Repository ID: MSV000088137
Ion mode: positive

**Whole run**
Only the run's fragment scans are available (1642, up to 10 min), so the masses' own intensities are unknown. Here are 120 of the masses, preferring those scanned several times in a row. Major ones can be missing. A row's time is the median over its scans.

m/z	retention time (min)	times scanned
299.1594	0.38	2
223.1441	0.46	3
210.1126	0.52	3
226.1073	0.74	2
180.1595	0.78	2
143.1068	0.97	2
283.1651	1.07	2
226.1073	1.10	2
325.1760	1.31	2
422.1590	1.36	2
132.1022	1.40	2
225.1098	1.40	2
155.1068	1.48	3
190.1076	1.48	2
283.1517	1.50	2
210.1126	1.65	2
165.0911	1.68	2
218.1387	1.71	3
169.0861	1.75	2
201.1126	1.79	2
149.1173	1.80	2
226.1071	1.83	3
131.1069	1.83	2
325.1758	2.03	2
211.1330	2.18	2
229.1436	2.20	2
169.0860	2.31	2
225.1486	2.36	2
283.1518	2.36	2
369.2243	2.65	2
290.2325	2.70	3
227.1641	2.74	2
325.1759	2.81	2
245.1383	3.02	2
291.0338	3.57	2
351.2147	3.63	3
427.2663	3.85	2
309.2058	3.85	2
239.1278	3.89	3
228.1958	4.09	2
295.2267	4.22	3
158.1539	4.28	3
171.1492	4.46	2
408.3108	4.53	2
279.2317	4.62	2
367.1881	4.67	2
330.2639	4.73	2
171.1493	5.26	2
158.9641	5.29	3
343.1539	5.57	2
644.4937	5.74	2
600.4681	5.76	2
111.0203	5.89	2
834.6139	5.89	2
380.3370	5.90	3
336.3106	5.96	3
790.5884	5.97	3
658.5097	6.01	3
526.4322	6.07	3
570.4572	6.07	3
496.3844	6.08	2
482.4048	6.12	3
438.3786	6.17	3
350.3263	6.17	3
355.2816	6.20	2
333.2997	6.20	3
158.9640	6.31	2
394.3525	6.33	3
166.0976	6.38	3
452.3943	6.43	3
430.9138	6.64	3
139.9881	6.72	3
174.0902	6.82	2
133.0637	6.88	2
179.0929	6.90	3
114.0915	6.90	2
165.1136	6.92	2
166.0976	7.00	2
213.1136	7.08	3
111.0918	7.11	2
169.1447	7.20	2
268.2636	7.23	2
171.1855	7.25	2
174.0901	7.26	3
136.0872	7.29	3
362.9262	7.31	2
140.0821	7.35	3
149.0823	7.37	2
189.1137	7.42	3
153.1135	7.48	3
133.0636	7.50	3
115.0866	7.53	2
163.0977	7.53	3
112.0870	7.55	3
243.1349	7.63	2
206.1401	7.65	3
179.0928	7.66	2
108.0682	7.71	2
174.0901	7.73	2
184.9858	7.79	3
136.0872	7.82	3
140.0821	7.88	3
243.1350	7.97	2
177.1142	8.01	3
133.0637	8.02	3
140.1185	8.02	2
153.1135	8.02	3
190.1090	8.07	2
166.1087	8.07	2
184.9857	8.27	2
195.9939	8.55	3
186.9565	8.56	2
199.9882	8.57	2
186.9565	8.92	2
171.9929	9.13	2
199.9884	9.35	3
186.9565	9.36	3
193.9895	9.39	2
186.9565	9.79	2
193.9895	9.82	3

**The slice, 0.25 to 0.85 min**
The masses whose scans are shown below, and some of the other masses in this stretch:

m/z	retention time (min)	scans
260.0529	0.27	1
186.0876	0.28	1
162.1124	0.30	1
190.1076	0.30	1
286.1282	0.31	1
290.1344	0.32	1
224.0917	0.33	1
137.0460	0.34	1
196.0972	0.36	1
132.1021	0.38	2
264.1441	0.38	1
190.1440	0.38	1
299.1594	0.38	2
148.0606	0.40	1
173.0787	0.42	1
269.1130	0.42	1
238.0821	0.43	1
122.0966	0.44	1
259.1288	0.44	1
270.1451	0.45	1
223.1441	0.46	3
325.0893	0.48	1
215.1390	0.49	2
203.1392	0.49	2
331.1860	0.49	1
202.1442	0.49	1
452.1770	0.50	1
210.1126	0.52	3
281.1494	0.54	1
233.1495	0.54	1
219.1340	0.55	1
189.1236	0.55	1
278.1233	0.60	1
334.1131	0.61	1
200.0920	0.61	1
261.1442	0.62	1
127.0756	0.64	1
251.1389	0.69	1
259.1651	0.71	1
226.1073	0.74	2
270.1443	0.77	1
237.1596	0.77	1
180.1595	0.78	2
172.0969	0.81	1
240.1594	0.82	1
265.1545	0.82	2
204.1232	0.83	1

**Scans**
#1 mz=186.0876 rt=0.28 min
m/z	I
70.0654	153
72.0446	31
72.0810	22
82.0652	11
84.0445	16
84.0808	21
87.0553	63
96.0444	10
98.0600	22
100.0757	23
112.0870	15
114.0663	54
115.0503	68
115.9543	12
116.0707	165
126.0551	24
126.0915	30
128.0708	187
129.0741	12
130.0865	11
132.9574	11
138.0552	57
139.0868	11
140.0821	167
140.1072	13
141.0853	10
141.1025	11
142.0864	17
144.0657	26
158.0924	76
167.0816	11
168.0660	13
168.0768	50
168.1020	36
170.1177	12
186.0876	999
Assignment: Tentative composition C7H12N3O3+.
Annotated peaks:
186.0876: precursor
168.0768: C7H10N3O2+ (H2O lost)
158.0924: C6H12N3O2+ (CO lost)
144.0657: C6H10NO3+ (CH2N2 lost)
140.0821: C6H10N3O+ (CH2O2 lost)
130.0865: C6H12NO2+ (CN2O lost)
128.0708: C6H10NO2+ (CH2N2O lost)
126.0551: C6H8NO2+ (CH4N2O lost)
116.0707: C5H10NO2+ (C2H2N2O lost)
115.0503: C4H7N2O2+ (C3H5NO lost)
114.0663: C4H8N3O+ (C3H4O2 lost)
112.0870: C5H10N3+ (C2H2O3 lost)
100.0757: C5H10NO+ (C2H2N2O2 lost)
98.0600: C5H8NO+ (C2H4N2O2 lost)
96.0444: C5H6NO+ (C2H6N2O2 lost)
87.0553: C3H7N2O+ (C4H5NO2 lost)
84.0808: C5H10N+
84.0445: C4H6NO+
82.0652: C5H8N+
72.0810: C4H10N+
72.0446: C3H6NO+
70.0654: C4H8N+
Structure candidates for C7H11N3O3 [M+H]+, most likely first:
N=C(N)C(=O)N1CCCC1C(=O)O (in silico) (11%)
none of these (89%)

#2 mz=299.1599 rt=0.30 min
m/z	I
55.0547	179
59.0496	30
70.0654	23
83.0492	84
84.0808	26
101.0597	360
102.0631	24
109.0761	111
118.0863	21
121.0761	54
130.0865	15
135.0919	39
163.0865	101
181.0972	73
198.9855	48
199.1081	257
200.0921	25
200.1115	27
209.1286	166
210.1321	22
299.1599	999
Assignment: Tentative composition C14H23N2O5+. Another ion of the same compound would help confirm this.
Annotated peaks:
299.1599: precursor
209.1286: C11H17N2O2+ (C3H6O3 lost)
200.0921: C9H14NO4+ (C5H9NO lost)
199.1081: C9H15N2O3+
181.0972: C9H13N2O2+
163.0865: C9H11N2O+
135.0919: C8H11N2+
130.0865: C6H12NO2+
121.0761: C7H9N2+
118.0863: C5H12NO2+
109.0761: C6H9N2+
101.0597: C5H9O2+
84.0808: C5H10N+
83.0492: C5H7O+
70.0654: C4H8N+
59.0496: C3H7O+
55.0547: C4H7+

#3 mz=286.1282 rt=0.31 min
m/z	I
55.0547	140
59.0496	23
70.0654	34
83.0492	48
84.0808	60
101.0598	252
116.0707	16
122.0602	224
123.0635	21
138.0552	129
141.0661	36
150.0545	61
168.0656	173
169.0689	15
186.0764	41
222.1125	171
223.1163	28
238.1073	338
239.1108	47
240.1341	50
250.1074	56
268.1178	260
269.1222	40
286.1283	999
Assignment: Level 4: C13H19NO6 | [M+H]+.
Annotated peaks:
286.1283: precursor
268.1178: C13H18NO5+ (H2O lost)
250.1074: C13H16NO4+ (2 H2O lost)
238.1073: C12H16NO4+ (CH4O2 lost)
222.1125: C12H16NO3+ (CH2O2 + H2O lost)
186.0764: C8H12NO4+
168.0656: C8H10NO3+
150.0545: C8H8NO2+
138.0552: C7H8NO2+
122.0602: C7H8NO+
116.0707: C5H10NO2+
101.0598: C5H9O2+
84.0808: C5H10N+
83.0492: C5H7O+
70.0654: C4H8N+
59.0496: C3H7O+
55.0547: C4H7+

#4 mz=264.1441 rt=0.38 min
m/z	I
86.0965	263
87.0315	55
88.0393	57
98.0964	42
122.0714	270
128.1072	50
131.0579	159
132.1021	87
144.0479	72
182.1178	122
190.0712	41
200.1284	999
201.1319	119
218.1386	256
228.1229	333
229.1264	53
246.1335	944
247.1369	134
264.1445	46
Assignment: C11H22NO6+; most likely C11H21NO6 as [M+H]+. No structure assigned. Likely class: Carboxylic acids and derivatives.
Annotated peaks:
264.1445: precursor
246.1335: C11H20NO5+ (H2O lost)
228.1229: C11H18NO4+ (2 H2O lost)
218.1386: C10H20NO4+ (CH2O2 lost)
200.1284: C10H18NO3+ (CH2O2 + H2O lost)
190.0712: C7H12NO5+ (C4H10O lost)
182.1178: C10H16NO2+
132.1021: C6H14NO2+
128.1072: C7H14NO+
98.0964: C6H12N+
88.0393: C3H6NO2+
86.0965: C5H12N+
Structure candidates for C11H21NO6 [M+H]+, most likely first:
CC(C)CC(NCC(=O)C(O)C(O)CO)C(=O)O (19%)
CC(C)CC(NCC1(O)OCC(O)C1O)C(=O)O (in silico) (6%)
none of these (75%)

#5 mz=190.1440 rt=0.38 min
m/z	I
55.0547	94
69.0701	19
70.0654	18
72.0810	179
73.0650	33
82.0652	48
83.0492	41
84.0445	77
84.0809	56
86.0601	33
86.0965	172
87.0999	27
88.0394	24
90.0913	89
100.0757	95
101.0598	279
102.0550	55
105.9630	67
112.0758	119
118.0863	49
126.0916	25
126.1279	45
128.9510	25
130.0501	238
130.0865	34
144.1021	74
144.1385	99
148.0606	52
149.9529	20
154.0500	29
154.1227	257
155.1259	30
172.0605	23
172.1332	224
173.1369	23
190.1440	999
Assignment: C9H20NO3+; most likely C9H19NO3 as [M+H]+. No structure assigned.
Annotated peaks:
190.1440: precursor
172.1332: C9H18NO2+ (H2O lost)
154.1227: C9H16NO+ (2 H2O lost)
144.1385: C8H18NO+ (CH2O2 lost)
144.1021: C7H14NO2+ (C2H6O lost)
130.0865: C6H12NO2+ (C3H8O lost)
126.1279: C8H16N+ (CH2O2 + H2O lost)
126.0916: C7H12NO+
118.0863: C5H12NO2+ (C4H8O lost)
112.0758: C6H10NO+
102.0550: C4H8NO2+ (C5H12O lost)
101.0598: C5H9O2+ (C4H11NO lost)
100.0757: C5H10NO+ (C4H10O2 lost)
90.0913: C4H12NO+
88.0394: C3H6NO2+
86.0965: C5H12N+
86.0601: C4H8NO+
84.0809: C5H10N+
84.0445: C4H6NO+
83.0492: C5H7O+
82.0652: C5H8N+
73.0650: C4H9O+
72.0810: C4H10N+
70.0654: C4H8N+
69.0701: C5H9+
55.0547: C4H7+
Structure candidates for C9H19NO3 [M+H]+, most likely first:
CC(O)C(C)NCCCCC(=O)O (in silico) (8%)
5-(4-hydroxybutylamino)pentanoic acid, O=C(O)CCCCNCCCCO (7%)
none of these (85%)

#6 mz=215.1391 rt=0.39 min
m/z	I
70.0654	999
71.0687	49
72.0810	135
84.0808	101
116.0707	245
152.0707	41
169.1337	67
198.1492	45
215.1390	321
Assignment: The ion is C10H19N2O3+. Likely class: Carboxylic acids and derivatives.
Annotated peaks:
215.1390: precursor
169.1337: C9H17N2O+ (CH2O2 lost)
152.0707: C8H10NO2+
116.0707: C5H10NO2+ (C5H9NO lost)
84.0808: C5H10N+
72.0810: C4H10N+
70.0654: C4H8N+

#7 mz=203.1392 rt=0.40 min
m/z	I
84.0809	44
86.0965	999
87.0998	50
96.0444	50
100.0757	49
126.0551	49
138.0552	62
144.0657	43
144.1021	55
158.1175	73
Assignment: C9H19N2O3+; most likely C9H18N2O3 as [M+H]+. No structure assigned. Likely class: Carboxylic acids and derivatives.
Annotated peaks:
158.1175: C8H16NO2+ (CH3NO lost)
144.1021: C7H14NO2+ (C2H5NO lost)
144.0657: C6H10NO3+ (C3H9N lost)
126.0551: C6H8NO2+
100.0757: C5H10NO+
96.0444: C5H6NO+
86.0965: C5H12N+
84.0809: C5H10N+
Structure candidates for C9H18N2O3 [M+H]+, most likely first:
Leu-ala, CC(C)CC(N)C(=O)NC(C)C(=O)O (21%)
H-ile-ala-oh, CCC(C)C(N)C(=O)NC(C)C(=O)O (6%)
none of these (73%)

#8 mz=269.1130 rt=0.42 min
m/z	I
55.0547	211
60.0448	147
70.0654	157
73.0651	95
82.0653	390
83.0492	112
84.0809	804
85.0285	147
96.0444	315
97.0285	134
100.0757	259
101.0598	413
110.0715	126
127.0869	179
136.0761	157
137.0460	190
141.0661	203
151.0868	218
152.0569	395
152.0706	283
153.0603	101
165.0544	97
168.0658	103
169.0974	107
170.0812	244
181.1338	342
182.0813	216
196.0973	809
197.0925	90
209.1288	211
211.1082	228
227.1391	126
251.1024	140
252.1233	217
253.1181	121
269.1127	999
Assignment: C12H17N2O5+; most likely C12H16N2O5 as [M+H]+. No structure assigned.
Annotated peaks:
269.1127: precursor
251.1024: C12H15N2O4+ (H2O lost)
211.1082: C10H15N2O3+ (C2H2O2 lost)
197.0925: C9H13N2O3+ (C3H4O2 lost)
196.0973: C10H14NO3+ (C2H3NO2 lost)
182.0813: C9H12NO3+ (C3H5NO2 lost)
181.1338: C10H17N2O+ (C2O4 lost)
170.0812: C8H12NO3+ (C4H5NO2 lost)
169.0974: C8H13N2O2+
168.0658: C8H10NO3+
165.0544: C9H9O3+
152.0706: C8H10NO2+
151.0868: C8H11N2O+
141.0661: C6H9N2O2+
136.0761: C8H10NO+
127.0869: C6H11N2O+
101.0598: C5H9O2+
100.0757: C5H10NO+
97.0285: C5H5O2+
96.0444: C5H6NO+
85.0285: C4H5O2+
84.0809: C5H10N+
83.0492: C5H7O+
82.0653: C5H8N+
73.0651: C4H9O+
70.0654: C4H8N+
60.0448: C2H6NO+
55.0547: C4H7+

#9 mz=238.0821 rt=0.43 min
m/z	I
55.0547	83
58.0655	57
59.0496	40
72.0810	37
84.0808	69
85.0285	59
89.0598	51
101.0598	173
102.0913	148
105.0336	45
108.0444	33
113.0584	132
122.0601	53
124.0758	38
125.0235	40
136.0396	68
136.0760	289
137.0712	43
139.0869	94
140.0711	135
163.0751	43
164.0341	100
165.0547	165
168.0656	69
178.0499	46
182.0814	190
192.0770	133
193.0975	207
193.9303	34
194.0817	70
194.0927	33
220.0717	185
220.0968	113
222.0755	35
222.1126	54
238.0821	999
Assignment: The ion is C10H12N3O4+.
Annotated peaks:
238.0821: precursor
220.0717: C10H10N3O3+ (H2O lost)
194.0927: C9H12N3O2+ (CO2 lost)
192.0770: C9H10N3O2+ (CH2O2 lost)
182.0814: C9H12NO3+ (CN2O lost)
178.0499: C9H8NO3+ (CH4N2O lost)
168.0656: C8H10NO3+ (C2H2N2O lost)
165.0547: C9H9O3+ (CH3N3O lost)
164.0341: C8H6NO3+ (C2H6N2O lost)
140.0711: C7H10NO2+ (C3H2N2O2 lost)
139.0869: C7H11N2O+ (C3HNO3 lost)
137.0712: C7H9N2O+
136.0760: C8H10NO+
136.0396: C7H6NO2+
125.0235: C6H5O3+
124.0758: C7H10NO+
122.0601: C7H8NO+
108.0444: C6H6NO+
105.0336: C7H5O+
101.0598: C5H9O2+
89.0598: C4H9O2+
85.0285: C4H5O2+
59.0496: C3H7O+
58.0655: C3H8N+
55.0547: C4H7+

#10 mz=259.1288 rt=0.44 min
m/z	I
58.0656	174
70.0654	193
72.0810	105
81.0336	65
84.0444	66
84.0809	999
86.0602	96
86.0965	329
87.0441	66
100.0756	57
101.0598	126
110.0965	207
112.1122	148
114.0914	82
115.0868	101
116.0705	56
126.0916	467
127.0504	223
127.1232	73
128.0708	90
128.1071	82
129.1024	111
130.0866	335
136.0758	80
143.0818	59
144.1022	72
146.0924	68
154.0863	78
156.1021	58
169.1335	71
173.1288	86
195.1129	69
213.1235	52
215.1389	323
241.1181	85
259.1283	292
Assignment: C11H19N2O5+; most likely C11H18N2O5 as [M+H]+. No structure assigned.
Annotated peaks:
259.1283: precursor
241.1181: C11H17N2O4+ (H2O lost)
215.1389: C10H19N2O3+ (CO2 lost)
213.1235: C10H17N2O3+ (CH2O2 lost)
195.1129: C10H15N2O2+ (CH2O2 + H2O lost)
173.1288: C8H17N2O2+ (C3H2O3 lost)
169.1335: C9H17N2O+ (C2H2O4 lost)
156.1021: C8H14NO2+
154.0863: C8H12NO2+
144.1022: C7H14NO2+
143.0818: C6H11N2O2+
136.0758: C8H10NO+
130.0866: C6H12NO2+
129.1024: C6H13N2O+
128.1071: C7H14NO+
128.0708: C6H10NO2+
127.1232: C7H15N2+
127.0504: C5H7N2O2+
126.0916: C7H12NO+
116.0705: C5H10NO2+
115.0868: C5H11N2O+
114.0914: C6H12NO+
112.1122: C7H14N+
110.0965: C7H12N+
101.0598: C5H9O2+
100.0756: C5H10NO+
87.0441: C4H7O2+
86.0965: C5H12N+
86.0602: C4H8NO+
84.0809: C5H10N+
84.0444: C4H6NO+
81.0336: C5H5O+
72.0810: C4H10N+
70.0654: C4H8N+
58.0656: C3H8N+

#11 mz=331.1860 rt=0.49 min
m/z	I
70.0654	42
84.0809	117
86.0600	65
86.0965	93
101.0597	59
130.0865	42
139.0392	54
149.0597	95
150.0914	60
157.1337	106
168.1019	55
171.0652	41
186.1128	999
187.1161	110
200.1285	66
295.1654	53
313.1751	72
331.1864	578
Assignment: C15H27N2O6+; most likely C15H26N2O6 as [M+H]+. No structure assigned. Likely class: Carboxylic acids and derivatives.
Annotated peaks:
331.1864: precursor
313.1751: C15H25N2O5+ (H2O lost)
295.1654: C15H23N2O4+ (2 H2O lost)
200.1285: C10H18NO3+
186.1128: C9H16NO3+
171.0652: C8H11O4+
168.1019: C9H14NO2+
157.1337: C8H17N2O+
150.0914: C9H12NO+
149.0597: C9H9O2+
139.0392: C7H7O3+
130.0865: C6H12NO2+
101.0597: C5H9O2+
86.0965: C5H12N+
86.0600: C4H8NO+
84.0809: C5H10N+
70.0654: C4H8N+

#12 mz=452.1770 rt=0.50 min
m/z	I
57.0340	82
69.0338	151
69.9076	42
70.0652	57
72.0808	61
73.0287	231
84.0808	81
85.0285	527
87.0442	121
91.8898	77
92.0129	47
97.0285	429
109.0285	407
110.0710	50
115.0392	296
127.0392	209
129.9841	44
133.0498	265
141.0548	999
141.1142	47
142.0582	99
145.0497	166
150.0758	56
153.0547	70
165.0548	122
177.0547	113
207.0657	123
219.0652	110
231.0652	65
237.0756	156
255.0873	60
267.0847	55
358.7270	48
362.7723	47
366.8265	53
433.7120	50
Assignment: The ion is C18H30NO12+. Likely class: Organooxygen compounds.
Annotated peaks:
255.0873: C12H15O6+
237.0756: C12H13O5+
231.0652: C13H11O4+
219.0652: C12H11O4+
207.0657: C11H11O4+
177.0547: C10H9O3+
165.0548: C9H9O3+
153.0547: C8H9O3+
150.0758: C5H12NO4+
145.0497: C6H9O4+
141.0548: C7H9O3+
133.0498: C5H9O4+
127.0392: C6H7O3+
115.0392: C5H7O3+
109.0285: C6H5O2+
97.0285: C5H5O2+
87.0442: C4H7O2+
85.0285: C4H5O2+
73.0287: C3H5O2+
69.0338: C4H5O+
57.0340: C3H5O+

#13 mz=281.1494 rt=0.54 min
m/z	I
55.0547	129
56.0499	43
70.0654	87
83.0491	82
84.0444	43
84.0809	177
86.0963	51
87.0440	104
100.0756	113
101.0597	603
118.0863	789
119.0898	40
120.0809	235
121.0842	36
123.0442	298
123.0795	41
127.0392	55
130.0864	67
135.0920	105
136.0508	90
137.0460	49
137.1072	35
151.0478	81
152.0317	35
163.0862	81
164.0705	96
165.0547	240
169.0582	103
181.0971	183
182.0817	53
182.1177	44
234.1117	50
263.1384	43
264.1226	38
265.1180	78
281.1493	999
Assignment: C14H21N2O4+; most likely C14H20N2O4 as [M+H]+. No structure assigned.
Annotated peaks:
281.1493: precursor
265.1180: C13H17N2O4+ (CH4 lost)
264.1226: C14H18NO4+ (NH3 lost)
263.1384: C14H19N2O3+ (H2O lost)
234.1117: C13H16NO3+ (CH5NO lost)
182.1177: C10H16NO2+ (C4H5NO2 lost)
182.0817: C9H12NO3+ (C5H9NO lost)
181.0971: C9H13N2O2+
165.0547: C9H9O3+
164.0705: C9H10NO2+
163.0862: C9H11N2O+
137.1072: C8H13N2+
135.0920: C8H11N2+
130.0864: C6H12NO2+
127.0392: C6H7O3+
123.0442: C7H7O2+
120.0809: C8H10N+
118.0863: C5H12NO2+
101.0597: C5H9O2+
100.0756: C5H10NO+
87.0440: C4H7O2+
86.0963: C5H12N+
84.0809: C5H10N+
84.0444: C4H6NO+
83.0491: C5H7O+
70.0654: C4H8N+
56.0499: C3H6N+
55.0547: C4H7+
Structure candidates for C14H20N2O4 [M+H]+, most likely first:
2-(5-aminopentanoylamino)-3-(4-hydroxyphenyl)propanoic acid, NCCCCC(=O)NC(Cc1ccc(O)cc1)C(=O)O (15%)
none of these (85%)

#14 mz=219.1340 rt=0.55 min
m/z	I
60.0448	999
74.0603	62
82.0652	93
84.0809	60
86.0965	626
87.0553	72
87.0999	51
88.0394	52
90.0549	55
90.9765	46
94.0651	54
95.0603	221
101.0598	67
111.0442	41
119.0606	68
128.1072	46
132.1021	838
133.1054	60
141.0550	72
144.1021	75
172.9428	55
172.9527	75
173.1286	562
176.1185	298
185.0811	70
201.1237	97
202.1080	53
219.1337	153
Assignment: C9H19N2O4+; most likely C9H18N2O4 as [M+H]+. No structure assigned. Likely class: Carboxylic acids and derivatives.
Annotated peaks:
219.1337: precursor
202.1080: C9H16NO4+ (NH3 lost)
201.1237: C9H17N2O3+ (H2O lost)
173.1286: C8H17N2O2+ (CH2O2 lost)
144.1021: C7H14NO2+ (C2H5NO2 lost)
141.0550: C7H9O3+
132.1021: C6H14NO2+ (C3H5NO2 lost)
128.1072: C7H14NO+ (C2H5NO3 lost)
119.0606: C7H7N2+
111.0442: C6H7O2+
101.0598: C5H9O2+
95.0603: C5H7N2+
94.0651: C6H8N+
90.0549: C3H8NO2+
88.0394: C3H6NO2+
87.0553: C3H7N2O+
86.0965: C5H12N+
84.0809: C5H10N+
82.0652: C5H8N+
74.0603: C3H8NO+
60.0448: C2H6NO+
Structure candidates for C9H18N2O4 [M+H]+, most likely first:
Ser-Ile, CCC(C)C(NC(=O)C(N)CO)C(=O)O (6%)
Serylleucine, CC(C)CC(NC(=O)C(N)CO)C(=O)O (5%)
none of these (89%)

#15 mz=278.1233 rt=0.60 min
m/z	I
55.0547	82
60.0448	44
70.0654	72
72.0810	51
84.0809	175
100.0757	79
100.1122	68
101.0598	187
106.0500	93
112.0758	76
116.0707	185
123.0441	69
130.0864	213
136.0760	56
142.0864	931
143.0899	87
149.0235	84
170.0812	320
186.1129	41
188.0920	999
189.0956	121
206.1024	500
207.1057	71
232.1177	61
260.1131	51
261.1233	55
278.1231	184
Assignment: C11H20NO7+; most likely C11H19NO7 as [M+H]+. No structure assigned. Likely class: Carboxylic acids and derivatives.
Annotated peaks:
278.1231: precursor
260.1131: C11H18NO6+ (H2O lost)
232.1177: C10H18NO5+ (CH2O2 lost)
206.1024: C8H16NO5+ (C3H4O2 lost)
188.0920: C8H14NO4+ (C3H6O3 lost)
186.1129: C9H16NO3+ (C2H4O4 lost)
170.0812: C8H12NO3+
149.0235: C8H5O3+
142.0864: C7H12NO2+
136.0760: C8H10NO+
130.0864: C6H12NO2+
123.0441: C7H7O2+
116.0707: C5H10NO2+
112.0758: C6H10NO+
106.0500: C3H8NO3+
101.0598: C5H9O2+
100.1122: C6H14N+
100.0757: C5H10NO+
84.0809: C5H10N+
72.0810: C4H10N+
70.0654: C4H8N+
60.0448: C2H6NO+
55.0547: C4H7+

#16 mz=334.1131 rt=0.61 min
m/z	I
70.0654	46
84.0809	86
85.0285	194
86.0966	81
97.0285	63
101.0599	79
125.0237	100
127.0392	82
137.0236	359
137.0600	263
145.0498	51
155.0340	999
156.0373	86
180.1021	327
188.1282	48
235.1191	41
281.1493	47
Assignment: Tentative composition C13H20NO9+.
Annotated peaks:
188.1282: C9H18NO3+
180.1021: C10H14NO2+
155.0340: C7H7O4+
145.0498: C6H9O4+
137.0600: C8H9O2+
137.0236: C7H5O3+
127.0392: C6H7O3+
125.0237: C6H5O3+
101.0599: C5H9O2+
97.0285: C5H5O2+
85.0285: C4H5O2+

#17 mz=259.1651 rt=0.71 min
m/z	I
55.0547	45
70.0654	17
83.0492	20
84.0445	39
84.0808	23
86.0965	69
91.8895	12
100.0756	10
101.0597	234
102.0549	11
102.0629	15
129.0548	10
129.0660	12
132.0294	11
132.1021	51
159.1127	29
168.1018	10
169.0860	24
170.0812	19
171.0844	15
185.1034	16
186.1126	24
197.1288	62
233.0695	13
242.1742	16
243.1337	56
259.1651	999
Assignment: The ion is C12H23N2O4+. Likely class: Carboxylic acids and derivatives.
Annotated peaks:
259.1651: precursor
243.1337: C11H19N2O4+ (CH4 lost)
197.1288: C10H17N2O2+ (C2H6O2 lost)
186.1126: C9H16NO3+ (C3H7NO lost)
170.0812: C8H12NO3+ (C4H11NO lost)
169.0860: C9H13O3+ (C3H10N2O lost)
168.1018: C9H14NO2+ (C3H9NO2 lost)
159.1127: C7H15N2O2+
132.1021: C6H14NO2+
132.0294: C4H6NO4+
129.0660: C5H9N2O2+
129.0548: C6H9O3+
102.0549: C4H8NO2+
101.0597: C5H9O2+
100.0756: C5H10NO+
86.0965: C5H12N+
84.0808: C5H10N+
84.0445: C4H6NO+
83.0492: C5H7O+
70.0654: C4H8N+
55.0547: C4H7+

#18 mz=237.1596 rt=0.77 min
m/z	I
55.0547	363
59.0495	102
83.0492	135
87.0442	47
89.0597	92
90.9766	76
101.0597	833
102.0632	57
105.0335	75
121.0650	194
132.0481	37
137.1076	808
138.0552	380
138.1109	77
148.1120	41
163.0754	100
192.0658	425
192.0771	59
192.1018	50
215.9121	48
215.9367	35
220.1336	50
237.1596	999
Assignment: The ion is C13H21N2O2+.
Annotated peaks:
237.1596: precursor
220.1336: C13H18NO2+ (NH3 lost)
192.1018: C11H14NO2+ (C2H7N lost)
163.0754: C10H11O2+ (C3H10N2 lost)
148.1120: C10H14N+ (C3H7NO2 lost)
138.0552: C7H8NO2+ (C6H13N lost)
137.1076: C8H13N2+
121.0650: C8H9O+
105.0335: C7H5O+
101.0597: C5H9O2+
87.0442: C4H7O2+
83.0492: C5H7O+
59.0495: C3H7O+
55.0547: C4H7+

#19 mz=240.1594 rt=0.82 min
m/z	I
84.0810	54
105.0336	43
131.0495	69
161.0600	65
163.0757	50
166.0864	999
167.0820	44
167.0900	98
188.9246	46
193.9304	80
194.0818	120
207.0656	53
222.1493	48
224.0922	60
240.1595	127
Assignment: C13H22NO3+; most likely C13H21NO3 as [M+H]+. No structure assigned.
Annotated peaks:
240.1595: precursor
222.1493: C13H20NO2+ (H2O lost)
166.0864: C9H12NO2+ (C4H10O lost)
163.0757: C10H11O2+
131.0495: C9H7O+
105.0336: C7H5O+
84.0810: C5H10N+
Structure candidates for C13H21NO3 [M+H]+, most likely first:
4-[2-(tert-butylamino)-1-hydroxypropyl]benzene-1,2-diol, CC(NC(C)(C)C)C(O)c1ccc(O)c(O)c1 (23%)
Cc1c(C(O)CNC(C)(C)C)ccc(O)c1O (3%)
Salbutamol, CC(C)(C)NCC(O)c1ccc(O)c(CO)c1 (3%)
none of these (71%)

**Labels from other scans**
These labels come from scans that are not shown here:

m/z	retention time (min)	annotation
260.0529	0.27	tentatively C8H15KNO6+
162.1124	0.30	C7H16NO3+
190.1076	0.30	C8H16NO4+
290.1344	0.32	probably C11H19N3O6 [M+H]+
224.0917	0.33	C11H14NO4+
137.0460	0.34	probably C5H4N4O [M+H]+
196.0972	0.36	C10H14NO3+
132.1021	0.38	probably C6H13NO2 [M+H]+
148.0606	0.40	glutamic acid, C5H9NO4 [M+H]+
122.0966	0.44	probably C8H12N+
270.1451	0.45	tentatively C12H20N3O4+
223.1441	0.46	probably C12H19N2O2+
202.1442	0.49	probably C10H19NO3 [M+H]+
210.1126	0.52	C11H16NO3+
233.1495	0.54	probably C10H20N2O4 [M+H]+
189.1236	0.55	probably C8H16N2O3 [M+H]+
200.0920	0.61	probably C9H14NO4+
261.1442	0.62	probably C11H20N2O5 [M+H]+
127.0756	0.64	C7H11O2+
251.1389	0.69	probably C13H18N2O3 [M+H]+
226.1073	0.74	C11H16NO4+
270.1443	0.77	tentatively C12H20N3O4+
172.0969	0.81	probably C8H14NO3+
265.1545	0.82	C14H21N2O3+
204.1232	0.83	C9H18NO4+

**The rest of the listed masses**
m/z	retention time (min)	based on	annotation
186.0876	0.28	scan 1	tentatively C7H12N3O3+
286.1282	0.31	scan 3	probably C13H19NO6 [M+H]+
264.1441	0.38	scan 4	probably C11H21NO6 [M+H]+
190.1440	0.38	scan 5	probably C9H19NO3 [M+H]+
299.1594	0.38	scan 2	tentatively C14H23N2O5+
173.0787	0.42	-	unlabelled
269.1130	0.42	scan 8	probably C12H16N2O5 [M+H]+
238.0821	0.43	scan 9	C10H12N3O4+
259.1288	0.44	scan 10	probably C11H18N2O5 [M+H]+
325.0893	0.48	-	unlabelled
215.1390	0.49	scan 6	C10H19N2O3+
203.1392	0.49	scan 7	probably C9H18N2O3 [M+H]+
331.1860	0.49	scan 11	probably C15H26N2O6 [M+H]+
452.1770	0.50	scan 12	C18H30NO12+
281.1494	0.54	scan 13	probably C14H20N2O4 [M+H]+
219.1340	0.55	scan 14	probably C9H18N2O4 [M+H]+
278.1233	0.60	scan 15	probably C11H19NO7 [M+H]+
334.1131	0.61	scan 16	tentatively C13H20NO9+
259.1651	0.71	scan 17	C12H23N2O4+
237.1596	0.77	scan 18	C13H21N2O2+
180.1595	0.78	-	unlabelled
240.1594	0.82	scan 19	probably C13H21NO3 [M+H]+